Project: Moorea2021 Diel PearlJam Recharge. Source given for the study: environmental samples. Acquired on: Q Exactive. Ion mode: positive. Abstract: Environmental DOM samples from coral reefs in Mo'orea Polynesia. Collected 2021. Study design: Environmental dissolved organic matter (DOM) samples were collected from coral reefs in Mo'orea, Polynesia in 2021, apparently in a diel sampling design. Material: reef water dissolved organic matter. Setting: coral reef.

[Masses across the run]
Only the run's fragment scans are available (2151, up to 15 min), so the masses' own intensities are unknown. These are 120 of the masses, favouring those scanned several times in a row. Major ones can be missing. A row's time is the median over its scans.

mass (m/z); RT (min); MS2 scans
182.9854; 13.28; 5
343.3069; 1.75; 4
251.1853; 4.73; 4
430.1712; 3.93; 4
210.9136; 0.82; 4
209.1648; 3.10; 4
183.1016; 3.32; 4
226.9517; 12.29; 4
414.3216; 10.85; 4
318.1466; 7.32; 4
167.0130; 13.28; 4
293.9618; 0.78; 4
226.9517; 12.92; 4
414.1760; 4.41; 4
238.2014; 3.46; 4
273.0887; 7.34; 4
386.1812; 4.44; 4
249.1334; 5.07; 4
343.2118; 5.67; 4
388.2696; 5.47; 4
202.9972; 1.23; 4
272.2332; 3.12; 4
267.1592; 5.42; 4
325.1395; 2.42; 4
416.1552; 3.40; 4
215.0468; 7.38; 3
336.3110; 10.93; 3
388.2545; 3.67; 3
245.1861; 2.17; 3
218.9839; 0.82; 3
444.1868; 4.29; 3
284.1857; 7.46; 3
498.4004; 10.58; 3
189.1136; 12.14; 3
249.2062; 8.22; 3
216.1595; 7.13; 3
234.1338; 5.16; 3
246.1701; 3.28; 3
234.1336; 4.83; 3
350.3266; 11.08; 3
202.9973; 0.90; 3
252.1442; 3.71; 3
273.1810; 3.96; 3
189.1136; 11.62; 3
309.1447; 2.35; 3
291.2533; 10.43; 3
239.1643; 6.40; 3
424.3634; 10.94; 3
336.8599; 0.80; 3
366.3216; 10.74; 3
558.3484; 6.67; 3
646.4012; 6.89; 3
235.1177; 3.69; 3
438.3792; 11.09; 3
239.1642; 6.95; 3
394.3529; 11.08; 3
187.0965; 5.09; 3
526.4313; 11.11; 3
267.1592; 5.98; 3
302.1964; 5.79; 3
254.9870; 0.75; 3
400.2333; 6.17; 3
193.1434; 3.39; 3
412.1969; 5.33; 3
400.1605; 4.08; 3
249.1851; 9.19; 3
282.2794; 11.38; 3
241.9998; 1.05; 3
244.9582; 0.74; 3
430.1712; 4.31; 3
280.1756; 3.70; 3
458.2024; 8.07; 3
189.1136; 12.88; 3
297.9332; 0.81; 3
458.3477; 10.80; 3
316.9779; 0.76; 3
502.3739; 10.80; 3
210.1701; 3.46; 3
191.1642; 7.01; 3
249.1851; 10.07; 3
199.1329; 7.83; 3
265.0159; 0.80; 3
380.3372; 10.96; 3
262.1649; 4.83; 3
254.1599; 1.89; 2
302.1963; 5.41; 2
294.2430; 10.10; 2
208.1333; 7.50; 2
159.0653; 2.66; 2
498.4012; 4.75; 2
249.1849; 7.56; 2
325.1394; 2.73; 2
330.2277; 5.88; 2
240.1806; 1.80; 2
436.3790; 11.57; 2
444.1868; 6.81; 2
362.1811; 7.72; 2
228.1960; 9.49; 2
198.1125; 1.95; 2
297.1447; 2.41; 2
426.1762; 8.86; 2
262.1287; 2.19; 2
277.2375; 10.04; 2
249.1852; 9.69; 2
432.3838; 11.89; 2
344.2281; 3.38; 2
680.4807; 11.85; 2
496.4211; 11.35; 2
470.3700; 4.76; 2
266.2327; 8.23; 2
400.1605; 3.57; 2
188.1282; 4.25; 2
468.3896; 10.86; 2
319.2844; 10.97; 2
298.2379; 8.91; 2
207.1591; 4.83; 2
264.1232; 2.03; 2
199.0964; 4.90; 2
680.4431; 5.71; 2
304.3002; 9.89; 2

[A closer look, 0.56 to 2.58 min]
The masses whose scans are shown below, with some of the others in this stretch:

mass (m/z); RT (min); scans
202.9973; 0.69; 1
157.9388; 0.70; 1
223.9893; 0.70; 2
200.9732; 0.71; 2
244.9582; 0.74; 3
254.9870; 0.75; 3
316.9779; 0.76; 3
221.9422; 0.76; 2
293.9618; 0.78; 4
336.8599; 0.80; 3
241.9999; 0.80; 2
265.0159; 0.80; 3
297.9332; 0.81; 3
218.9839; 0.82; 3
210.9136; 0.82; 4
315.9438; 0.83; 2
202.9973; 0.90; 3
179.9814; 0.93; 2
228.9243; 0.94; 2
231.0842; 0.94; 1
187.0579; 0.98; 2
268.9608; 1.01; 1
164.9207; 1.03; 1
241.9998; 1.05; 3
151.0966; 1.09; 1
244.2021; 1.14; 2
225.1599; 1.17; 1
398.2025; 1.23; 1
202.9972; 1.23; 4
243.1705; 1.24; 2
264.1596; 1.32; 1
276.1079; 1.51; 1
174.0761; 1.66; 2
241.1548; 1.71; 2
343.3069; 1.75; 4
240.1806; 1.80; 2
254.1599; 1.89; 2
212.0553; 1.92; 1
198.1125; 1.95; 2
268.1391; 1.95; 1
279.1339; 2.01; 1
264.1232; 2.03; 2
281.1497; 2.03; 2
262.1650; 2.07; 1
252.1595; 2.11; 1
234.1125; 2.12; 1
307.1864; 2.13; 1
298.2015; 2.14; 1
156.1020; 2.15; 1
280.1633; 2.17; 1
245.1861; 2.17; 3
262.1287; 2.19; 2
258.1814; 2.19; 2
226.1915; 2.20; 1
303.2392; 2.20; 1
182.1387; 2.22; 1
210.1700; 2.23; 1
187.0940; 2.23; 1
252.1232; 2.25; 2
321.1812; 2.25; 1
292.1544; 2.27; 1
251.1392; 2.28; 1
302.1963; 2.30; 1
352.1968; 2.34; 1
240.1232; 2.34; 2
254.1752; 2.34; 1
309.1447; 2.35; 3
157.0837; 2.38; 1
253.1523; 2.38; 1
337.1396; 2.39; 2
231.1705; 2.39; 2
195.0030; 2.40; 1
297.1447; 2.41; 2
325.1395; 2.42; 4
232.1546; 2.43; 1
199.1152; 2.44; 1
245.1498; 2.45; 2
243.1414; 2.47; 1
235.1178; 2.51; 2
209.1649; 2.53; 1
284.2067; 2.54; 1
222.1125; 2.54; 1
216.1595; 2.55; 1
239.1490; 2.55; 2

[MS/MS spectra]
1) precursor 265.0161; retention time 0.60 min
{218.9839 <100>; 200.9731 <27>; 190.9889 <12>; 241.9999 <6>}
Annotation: Likely metal adduct ion. Confidence 0.66.

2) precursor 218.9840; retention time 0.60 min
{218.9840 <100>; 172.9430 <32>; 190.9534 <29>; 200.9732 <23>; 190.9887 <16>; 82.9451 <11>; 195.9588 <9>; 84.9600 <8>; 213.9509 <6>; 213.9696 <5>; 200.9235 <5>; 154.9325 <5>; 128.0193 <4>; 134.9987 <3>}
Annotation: Likely inorganic or metal-containing ion. Confidence 0.80.

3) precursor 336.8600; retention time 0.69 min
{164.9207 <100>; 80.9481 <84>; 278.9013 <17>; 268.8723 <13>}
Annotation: Likely inorganic or metal-containing ion. Confidence 0.80.

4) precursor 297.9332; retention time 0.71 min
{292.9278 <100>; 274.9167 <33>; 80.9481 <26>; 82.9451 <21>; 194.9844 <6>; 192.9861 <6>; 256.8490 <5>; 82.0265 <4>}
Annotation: Likely inorganic or metal-containing ion. Confidence 0.80.

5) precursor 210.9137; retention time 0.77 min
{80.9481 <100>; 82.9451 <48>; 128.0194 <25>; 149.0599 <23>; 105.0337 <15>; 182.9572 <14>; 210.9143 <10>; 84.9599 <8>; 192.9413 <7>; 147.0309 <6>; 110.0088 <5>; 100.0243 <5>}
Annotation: Likely inorganic or metal-containing ion. Confidence 0.80.

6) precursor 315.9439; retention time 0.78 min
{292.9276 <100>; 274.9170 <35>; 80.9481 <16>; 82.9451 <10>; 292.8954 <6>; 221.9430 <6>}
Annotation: Likely inorganic or metal-containing ion. Confidence 0.80.

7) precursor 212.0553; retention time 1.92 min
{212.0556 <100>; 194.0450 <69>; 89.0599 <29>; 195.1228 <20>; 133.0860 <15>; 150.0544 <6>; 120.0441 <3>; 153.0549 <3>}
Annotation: Ion C9H10NO5+, likely [M+H]+ of C9H9NO5; structure open. Confidence 0.77.
Assigned peaks:
212.0556: C9H10NO5+ (precursor)
194.0450: C9H8NO4+ loss of H2O
153.0549: C8H9O3+ loss of CHNO2
150.0544: C8H8NO2+ loss of CH2O3
120.0441: C7H6NO+ loss of C2H4O4

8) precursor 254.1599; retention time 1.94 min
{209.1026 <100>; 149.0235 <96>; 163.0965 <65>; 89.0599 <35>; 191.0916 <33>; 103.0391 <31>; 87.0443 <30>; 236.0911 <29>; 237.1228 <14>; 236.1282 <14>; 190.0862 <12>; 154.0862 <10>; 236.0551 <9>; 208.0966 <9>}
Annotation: Best ion formula, uncertain: C10H24NO6+. Confidence 0.59.
Assigned peaks:
209.1026: C8H17O6+ loss of C2H7N
191.0916: C8H15O5+
163.0965: C7H15O4+ loss of C3H9NO2
154.0862: C8H12NO2+
103.0391: C4H7O3+
89.0599: C4H9O2+ loss of C6H15NO4
87.0443: C4H7O2+

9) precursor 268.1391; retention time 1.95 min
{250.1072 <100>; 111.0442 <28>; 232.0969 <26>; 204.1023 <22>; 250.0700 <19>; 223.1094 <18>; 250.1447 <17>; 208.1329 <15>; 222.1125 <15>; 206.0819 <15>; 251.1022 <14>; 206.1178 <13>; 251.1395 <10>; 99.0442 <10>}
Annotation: Best ion formula, uncertain: C10H22NO7+. The call may need more than this one scan.

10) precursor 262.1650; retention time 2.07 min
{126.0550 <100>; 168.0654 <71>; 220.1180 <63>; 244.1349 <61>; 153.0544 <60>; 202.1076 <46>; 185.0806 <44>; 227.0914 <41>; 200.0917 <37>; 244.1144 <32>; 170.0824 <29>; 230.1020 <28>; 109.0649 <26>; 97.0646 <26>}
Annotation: Losses from the precursor: C3H6 to 220.1180. Low-mass fragments fit 97.0646 C6H9O+. No confident formula. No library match.

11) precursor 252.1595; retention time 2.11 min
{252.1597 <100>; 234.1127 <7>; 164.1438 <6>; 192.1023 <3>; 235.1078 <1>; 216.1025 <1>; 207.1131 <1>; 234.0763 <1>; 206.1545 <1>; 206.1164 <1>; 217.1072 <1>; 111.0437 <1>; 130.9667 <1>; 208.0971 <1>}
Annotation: Best ion formula, uncertain: C14H22NO3+.

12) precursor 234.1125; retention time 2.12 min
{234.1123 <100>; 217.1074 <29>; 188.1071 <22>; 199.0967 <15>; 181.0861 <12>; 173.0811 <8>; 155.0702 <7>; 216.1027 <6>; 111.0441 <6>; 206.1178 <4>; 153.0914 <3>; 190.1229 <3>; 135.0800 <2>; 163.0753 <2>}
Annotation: Best ion formula, uncertain: C13H16NO3+. Confidence 0.78.
Assigned peaks:
234.1123: C13H16NO3+ (precursor)
216.1027: C13H14NO2+ loss of H2O
206.1178: C12H16NO2+ loss of CO
190.1229: C12H16NO+ loss of CO2
188.1071: C12H14NO+ loss of CH2O2
181.0861: C10H13O3+ loss of C3H3N
163.0753: C10H11O2+ loss of C3H5NO
155.0702: C8H11O3+ loss of C5H5N
153.0914: C9H13O2+ loss of C4H3NO
135.0800: C9H11O+ loss of C4H5NO2
111.0441: C6H7O2+ loss of C7H9NO

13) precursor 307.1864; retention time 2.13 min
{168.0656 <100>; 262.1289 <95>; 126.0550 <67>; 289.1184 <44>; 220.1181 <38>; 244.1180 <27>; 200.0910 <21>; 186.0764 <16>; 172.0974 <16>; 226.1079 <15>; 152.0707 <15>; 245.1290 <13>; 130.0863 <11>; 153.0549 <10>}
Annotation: Losses from the precursor: C2H7N to 262.1289. Low-mass fragments fit 172.0974 C8H14NO3+, 130.0863 C6H12NO2+. No confident formula. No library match.

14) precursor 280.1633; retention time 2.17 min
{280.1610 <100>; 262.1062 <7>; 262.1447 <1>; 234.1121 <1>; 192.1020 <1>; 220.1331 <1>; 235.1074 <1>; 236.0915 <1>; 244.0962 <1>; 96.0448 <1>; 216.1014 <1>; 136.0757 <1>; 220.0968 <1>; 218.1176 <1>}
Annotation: Low-mass fragments fit 96.0448 C5H6NO+. No confident formula. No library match.

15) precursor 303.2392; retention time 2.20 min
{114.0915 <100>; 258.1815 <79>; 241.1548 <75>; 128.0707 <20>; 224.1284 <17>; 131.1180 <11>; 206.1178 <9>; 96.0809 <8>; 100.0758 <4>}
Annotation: Losses from the precursor: C2H7N to 258.1815. Low-mass fragments fit 131.1180 C6H15N2O+, 128.0707 C6H10NO2+, 114.0915 C6H12NO+, 96.0809 C6H10N+. Candidate ion formulas, none certain: C14H31N4O3+ 0.39. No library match.

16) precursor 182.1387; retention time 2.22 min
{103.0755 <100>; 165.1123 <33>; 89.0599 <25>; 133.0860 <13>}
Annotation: [M+NH4]+ of C7H16O4, probably Triethylene glycol monomethyl ether, COCCOCCOCCO. Confidence 0.80. Likely class: Organooxygen compounds.
Candidates for C7H16O4 [M+NH4]+, with the chance of each:
80% Triethylene glycol monomethyl ether, COCCOCCOCCO
20% something else
Assigned peaks:
165.1123: C7H17O4+ loss of NH3
133.0860: C6H13O3+
103.0755: C5H11O2+
89.0599: C4H9O2+

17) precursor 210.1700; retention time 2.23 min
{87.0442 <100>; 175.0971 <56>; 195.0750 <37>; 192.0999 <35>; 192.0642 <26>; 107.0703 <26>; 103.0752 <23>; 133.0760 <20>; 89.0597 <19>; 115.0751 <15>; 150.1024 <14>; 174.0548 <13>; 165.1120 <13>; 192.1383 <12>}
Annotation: Losses from the precursor: C2H7N to 165.1120. Low-mass fragments fit 150.1024 C8H12N3+, 107.0703 C4H11O3+. No confident formula. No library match.

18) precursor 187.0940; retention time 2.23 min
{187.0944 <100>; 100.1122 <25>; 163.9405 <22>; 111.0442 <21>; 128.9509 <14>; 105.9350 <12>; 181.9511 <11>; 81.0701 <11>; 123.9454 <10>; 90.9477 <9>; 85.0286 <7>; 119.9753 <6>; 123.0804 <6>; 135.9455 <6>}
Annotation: Elutes with scan 16, and together they fit one molecule, C7H16O4, as [M+NH4]+ there and [M+Na]+ here. So this ion is probably C7H16NaO4+.

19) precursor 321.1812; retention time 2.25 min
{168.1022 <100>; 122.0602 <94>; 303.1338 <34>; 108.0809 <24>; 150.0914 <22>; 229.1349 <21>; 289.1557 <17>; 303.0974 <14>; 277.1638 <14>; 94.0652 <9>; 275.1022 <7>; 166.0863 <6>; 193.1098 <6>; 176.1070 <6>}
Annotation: Losses from the precursor: CH4O to 289.1557. Low-mass fragments fit 168.1022 C9H14NO2+, 150.0914 C9H12NO+, 122.0602 C7H8NO+, 108.0809 C7H10N+, 94.0652 C6H8N+. No confident formula. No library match.

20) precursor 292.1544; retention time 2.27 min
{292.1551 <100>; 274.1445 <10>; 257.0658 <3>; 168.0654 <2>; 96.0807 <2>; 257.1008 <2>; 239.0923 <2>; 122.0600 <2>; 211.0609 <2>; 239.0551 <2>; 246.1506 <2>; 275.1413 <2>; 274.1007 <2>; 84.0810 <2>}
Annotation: Ion C16H22NO4+, likely [M+H]+ of C16H21NO4; structure open. Confidence 0.85.
Assigned peaks:
292.1551: C16H22NO4+ (precursor)
274.1445: C16H20NO3+ loss of H2O
168.0654: C8H10NO3+ loss of C8H12O
122.0600: C7H8NO+ loss of C9H14O3
96.0807: C6H10N+ loss of C10H12O4
84.0810: C5H10N+

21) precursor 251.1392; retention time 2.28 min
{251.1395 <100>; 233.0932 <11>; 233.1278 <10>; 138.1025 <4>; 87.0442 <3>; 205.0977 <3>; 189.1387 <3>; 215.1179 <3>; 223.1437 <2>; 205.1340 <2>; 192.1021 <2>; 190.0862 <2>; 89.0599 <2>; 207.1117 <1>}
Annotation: Composition C13H19N2O3+; not identified further. Confidence 0.95.
Assigned peaks:
251.1395: C13H19N2O3+ (precursor)
233.1278: C13H17N2O2+ loss of H2O
223.1437: C12H19N2O2+ loss of CO
215.1179: C13H15N2O+ loss of 2 H2O
205.1340: C12H17N2O+ loss of CH2O2
205.0977: C11H13N2O2+ loss of C2H6O
192.1021: C11H14NO2+ loss of C2H5NO
190.0862: C11H12NO2+ loss of C2H7NO
189.1387: C12H17N2+ loss of CH2O3
87.0442: C4H7O2+ loss of C9H12N2O

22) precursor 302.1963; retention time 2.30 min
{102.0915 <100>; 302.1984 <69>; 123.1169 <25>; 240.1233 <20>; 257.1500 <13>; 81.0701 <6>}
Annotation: Candidate ion formulas, none certain: C15H28NO5+ 0.75. Top candidate: [M+H]+ of C15H27NO5. Assuming C15H28NO5+: fragments: 240.1233 C12H18NO4+, 123.1169 C9H15+, 102.0915 C5H12NO+, 81.0701 C6H9+. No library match.

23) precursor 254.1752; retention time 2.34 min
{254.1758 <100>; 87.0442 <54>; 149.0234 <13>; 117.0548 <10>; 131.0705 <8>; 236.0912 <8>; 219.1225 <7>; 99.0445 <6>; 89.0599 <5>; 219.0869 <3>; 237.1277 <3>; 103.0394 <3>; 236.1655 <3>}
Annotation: Best ion formula, uncertain: C14H24NO3+. Confidence 0.76.
Assigned peaks:
254.1758: C14H24NO3+ (precursor)
236.1655: C14H22NO2+ loss of H2O
131.0705: C6H11O3+ loss of C8H13N
117.0548: C5H9O3+ loss of C9H15N
103.0394: C4H7O3+ loss of C10H17N
99.0445: C5H7O2+ loss of C9H17NO
87.0442: C4H7O2+ loss of C10H17NO

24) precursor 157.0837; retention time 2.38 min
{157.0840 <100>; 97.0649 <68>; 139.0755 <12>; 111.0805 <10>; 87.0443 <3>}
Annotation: [M+Na]+ of C6H14O3; best candidate, uncertain: 2-(2-Ethoxyethoxy)ethanol, CCOCCOCCO. Confidence 0.66. Likely class: Organooxygen compounds. This ion alone may not settle the call.
Assigned peaks:
157.0840: C6H14NaO3+ (precursor)
97.0649: C6H9O+
87.0443: C4H7O2+

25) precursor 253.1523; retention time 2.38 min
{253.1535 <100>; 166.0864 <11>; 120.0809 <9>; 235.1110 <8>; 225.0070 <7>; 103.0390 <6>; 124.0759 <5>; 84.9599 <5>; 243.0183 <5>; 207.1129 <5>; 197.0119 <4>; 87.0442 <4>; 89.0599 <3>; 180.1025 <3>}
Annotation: Composition C11H22N2NaO3+; not identified further. This ion alone may not settle the call.

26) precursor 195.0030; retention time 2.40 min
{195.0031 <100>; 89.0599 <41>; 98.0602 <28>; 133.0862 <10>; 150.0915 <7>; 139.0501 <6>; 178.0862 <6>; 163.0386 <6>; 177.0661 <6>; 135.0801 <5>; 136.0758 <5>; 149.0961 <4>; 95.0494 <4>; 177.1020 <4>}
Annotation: No confident formula. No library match.

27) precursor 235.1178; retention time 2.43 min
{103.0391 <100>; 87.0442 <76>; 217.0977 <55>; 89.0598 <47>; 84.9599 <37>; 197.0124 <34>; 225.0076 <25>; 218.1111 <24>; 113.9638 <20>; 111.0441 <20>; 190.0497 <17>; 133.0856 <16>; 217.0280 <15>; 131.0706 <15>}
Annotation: Ion C10H19O6+, likely [M+H]+ of C10H18O6; structure open. Confidence 0.85.
Assigned peaks:
133.0856: C6H13O3+ loss of C4H6O3
131.0706: C6H11O3+ loss of C4H8O3
111.0441: C6H7O2+
103.0391: C4H7O3+ loss of C6H12O3
89.0598: C4H9O2+ loss of C6H10O4
87.0442: C4H7O2+ loss of C6H12O4

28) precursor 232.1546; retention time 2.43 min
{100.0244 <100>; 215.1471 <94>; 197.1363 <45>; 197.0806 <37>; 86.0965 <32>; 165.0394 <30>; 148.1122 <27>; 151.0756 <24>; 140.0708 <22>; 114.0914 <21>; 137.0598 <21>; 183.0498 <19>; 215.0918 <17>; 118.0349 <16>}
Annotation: Best ion formula, uncertain: C11H22NO4+. A better scan would help confirm this.

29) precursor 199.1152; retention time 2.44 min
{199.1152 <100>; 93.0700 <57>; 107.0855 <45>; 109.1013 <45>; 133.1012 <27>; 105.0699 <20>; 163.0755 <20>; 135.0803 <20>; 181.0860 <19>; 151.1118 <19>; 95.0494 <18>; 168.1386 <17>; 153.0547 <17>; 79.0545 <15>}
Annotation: Losses from the precursor: CH4S to 151.1118. Low-mass fragments fit 151.1118 C10H15O+, 109.1013 C8H13+, 107.0855 C8H11+, 95.0494 C6H7O+, 93.0700 C7H9+, 79.0545 C6H7+. No confident formula. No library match.

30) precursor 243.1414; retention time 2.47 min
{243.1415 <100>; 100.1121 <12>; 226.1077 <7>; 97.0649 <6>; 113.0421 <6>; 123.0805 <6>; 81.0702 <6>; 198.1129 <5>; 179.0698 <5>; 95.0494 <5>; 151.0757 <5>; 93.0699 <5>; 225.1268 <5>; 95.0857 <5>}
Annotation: Low-mass fragments fit 123.0805 C8H11O+, 97.0649 C6H9O+, 95.0857 C7H11+, 95.0494 C6H7O+, 93.0699 C7H9+, 81.0702 C6H9+. No confident formula. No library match.

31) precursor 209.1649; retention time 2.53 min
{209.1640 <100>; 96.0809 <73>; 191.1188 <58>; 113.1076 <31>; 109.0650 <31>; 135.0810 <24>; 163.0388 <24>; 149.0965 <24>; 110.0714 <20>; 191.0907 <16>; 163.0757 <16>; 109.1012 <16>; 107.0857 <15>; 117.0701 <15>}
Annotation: Composition C12H21N2O+; not identified further. A better scan would help confirm this. Confidence 0.94.
Assigned peaks:
209.1640: C12H21N2O+ (precursor)
149.0965: C10H13O+ loss of C2H8N2
135.0810: C9H11O+ loss of C3H10N2
117.0701: C9H9+
113.1076: C6H13N2+ loss of C6H8O
109.1012: C8H13+ loss of C4H8N2O
109.0650: C7H9O+ loss of C5H12N2
107.0857: C8H11+ loss of C4H10N2O
96.0809: C6H10N+ loss of C6H11NO

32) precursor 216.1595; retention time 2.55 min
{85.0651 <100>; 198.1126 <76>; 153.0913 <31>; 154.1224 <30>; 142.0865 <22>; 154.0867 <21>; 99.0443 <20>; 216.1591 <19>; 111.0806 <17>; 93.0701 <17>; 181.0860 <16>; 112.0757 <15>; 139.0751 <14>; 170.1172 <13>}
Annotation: Ion C11H22NO3+, likely [M+H]+ of C11H21NO3; structure open. Confidence 0.83.
Assigned peaks:
216.1591: C11H22NO3+ (precursor)
170.1172: C9H16NO2+ loss of C2H6O
154.1224: C9H16NO+ loss of C2H6O2
154.0867: C8H12NO2+
153.0913: C9H13O2+
142.0865: C7H12NO2+ loss of C4H10O
139.0751: C8H11O2+
112.0757: C6H10NO+ loss of C5H12O2
111.0806: C7H11O+ loss of C4H11NO2
99.0443: C5H7O2+ loss of C6H15NO
93.0701: C7H9+
85.0651: C5H9O+ loss of C6H13NO2

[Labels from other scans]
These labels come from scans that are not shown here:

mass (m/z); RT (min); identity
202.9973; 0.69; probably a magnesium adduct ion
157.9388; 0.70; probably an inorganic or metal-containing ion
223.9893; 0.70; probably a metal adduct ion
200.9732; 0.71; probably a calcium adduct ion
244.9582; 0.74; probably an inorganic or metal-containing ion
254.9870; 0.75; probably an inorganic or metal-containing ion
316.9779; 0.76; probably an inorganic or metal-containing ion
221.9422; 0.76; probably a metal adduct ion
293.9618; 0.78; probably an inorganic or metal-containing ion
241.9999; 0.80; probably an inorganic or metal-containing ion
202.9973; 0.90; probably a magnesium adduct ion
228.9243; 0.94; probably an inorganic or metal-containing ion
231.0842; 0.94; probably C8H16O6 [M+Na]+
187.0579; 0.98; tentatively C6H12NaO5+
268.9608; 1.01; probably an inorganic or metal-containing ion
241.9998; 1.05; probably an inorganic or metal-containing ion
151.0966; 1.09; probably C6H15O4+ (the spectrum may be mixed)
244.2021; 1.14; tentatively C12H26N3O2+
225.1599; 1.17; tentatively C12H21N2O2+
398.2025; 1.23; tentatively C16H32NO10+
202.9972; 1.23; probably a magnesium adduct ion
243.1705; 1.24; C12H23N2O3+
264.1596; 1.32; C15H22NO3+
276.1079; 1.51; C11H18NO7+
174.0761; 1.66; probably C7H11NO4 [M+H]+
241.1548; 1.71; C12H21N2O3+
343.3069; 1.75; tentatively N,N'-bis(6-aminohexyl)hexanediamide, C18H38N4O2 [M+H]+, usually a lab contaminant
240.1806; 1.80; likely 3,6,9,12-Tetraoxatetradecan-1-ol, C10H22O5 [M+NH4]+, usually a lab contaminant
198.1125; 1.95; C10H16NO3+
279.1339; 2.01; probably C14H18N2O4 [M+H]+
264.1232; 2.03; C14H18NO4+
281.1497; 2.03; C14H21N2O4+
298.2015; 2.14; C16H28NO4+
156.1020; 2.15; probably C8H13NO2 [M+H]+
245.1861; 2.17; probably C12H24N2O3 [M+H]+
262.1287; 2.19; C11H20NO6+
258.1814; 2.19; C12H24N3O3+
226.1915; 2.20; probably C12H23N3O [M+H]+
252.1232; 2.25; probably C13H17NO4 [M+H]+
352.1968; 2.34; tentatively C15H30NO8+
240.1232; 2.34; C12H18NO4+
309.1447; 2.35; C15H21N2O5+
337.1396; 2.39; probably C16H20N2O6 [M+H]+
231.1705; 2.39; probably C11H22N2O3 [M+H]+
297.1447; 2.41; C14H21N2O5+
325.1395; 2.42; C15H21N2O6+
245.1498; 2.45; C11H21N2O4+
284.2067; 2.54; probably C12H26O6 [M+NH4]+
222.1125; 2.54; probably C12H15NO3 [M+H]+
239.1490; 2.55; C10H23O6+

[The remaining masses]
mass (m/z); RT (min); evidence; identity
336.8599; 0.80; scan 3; probably an inorganic or metal-containing ion
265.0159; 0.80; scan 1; probably a metal adduct ion
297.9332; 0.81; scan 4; probably an inorganic or metal-containing ion
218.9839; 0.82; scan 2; probably an inorganic or metal-containing ion
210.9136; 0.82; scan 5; probably an inorganic or metal-containing ion
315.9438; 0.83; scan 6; probably an inorganic or metal-containing ion
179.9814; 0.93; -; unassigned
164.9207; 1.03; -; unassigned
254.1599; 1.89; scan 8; tentatively C10H24NO6+
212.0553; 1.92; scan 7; probably C9H9NO5 [M+H]+
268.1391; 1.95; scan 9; tentatively C10H22NO7+
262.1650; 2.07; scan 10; unassigned
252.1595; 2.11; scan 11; tentatively C14H22NO3+
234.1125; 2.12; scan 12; tentatively C13H16NO3+
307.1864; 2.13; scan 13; unassigned
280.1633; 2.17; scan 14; unassigned
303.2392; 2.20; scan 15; unassigned
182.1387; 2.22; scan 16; likely Triethylene glycol monomethyl ether, C7H16O4 [M+NH4]+, usually a lab contaminant
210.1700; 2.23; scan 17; unassigned
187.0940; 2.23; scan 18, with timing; probably [M+Na]+ of the molecule that gives 182.1387 (likely Triethylene glycol monomethyl ether), usually a lab contaminant
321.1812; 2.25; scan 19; unassigned
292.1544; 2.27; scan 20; probably C16H21NO4 [M+H]+
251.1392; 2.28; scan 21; C13H19N2O3+
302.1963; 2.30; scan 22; unassigned
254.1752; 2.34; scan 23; tentatively C14H24NO3+
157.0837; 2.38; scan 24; tentatively 2-(2-Ethoxyethoxy)ethanol, C6H14O3 [M+Na]+, usually a lab contaminant
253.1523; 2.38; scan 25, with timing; probably [M+Na]+ of the molecule that gives 231.1705 (C11H22N2O3)
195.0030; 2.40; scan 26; unassigned
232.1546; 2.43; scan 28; tentatively C11H22NO4+
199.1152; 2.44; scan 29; unassigned
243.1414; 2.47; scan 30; unassigned
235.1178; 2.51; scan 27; probably C10H18O6 [M+H]+
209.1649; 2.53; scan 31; probably C12H21N2O+
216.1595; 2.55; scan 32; probably C11H21NO3 [M+H]+

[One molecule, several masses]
- At 2.22 min, 2 masses probably come from one molecule, likely Triethylene glycol monomethyl ether (C7H16O4), usually a lab contaminant: 182.1387 [M+NH4]+ and 187.0940 [M+Na]+.
- At 2.39 min, 2 masses probably come from one molecule, C11H22N2O3: 231.1705 [M+H]+ and 253.1523 [M+Na]+.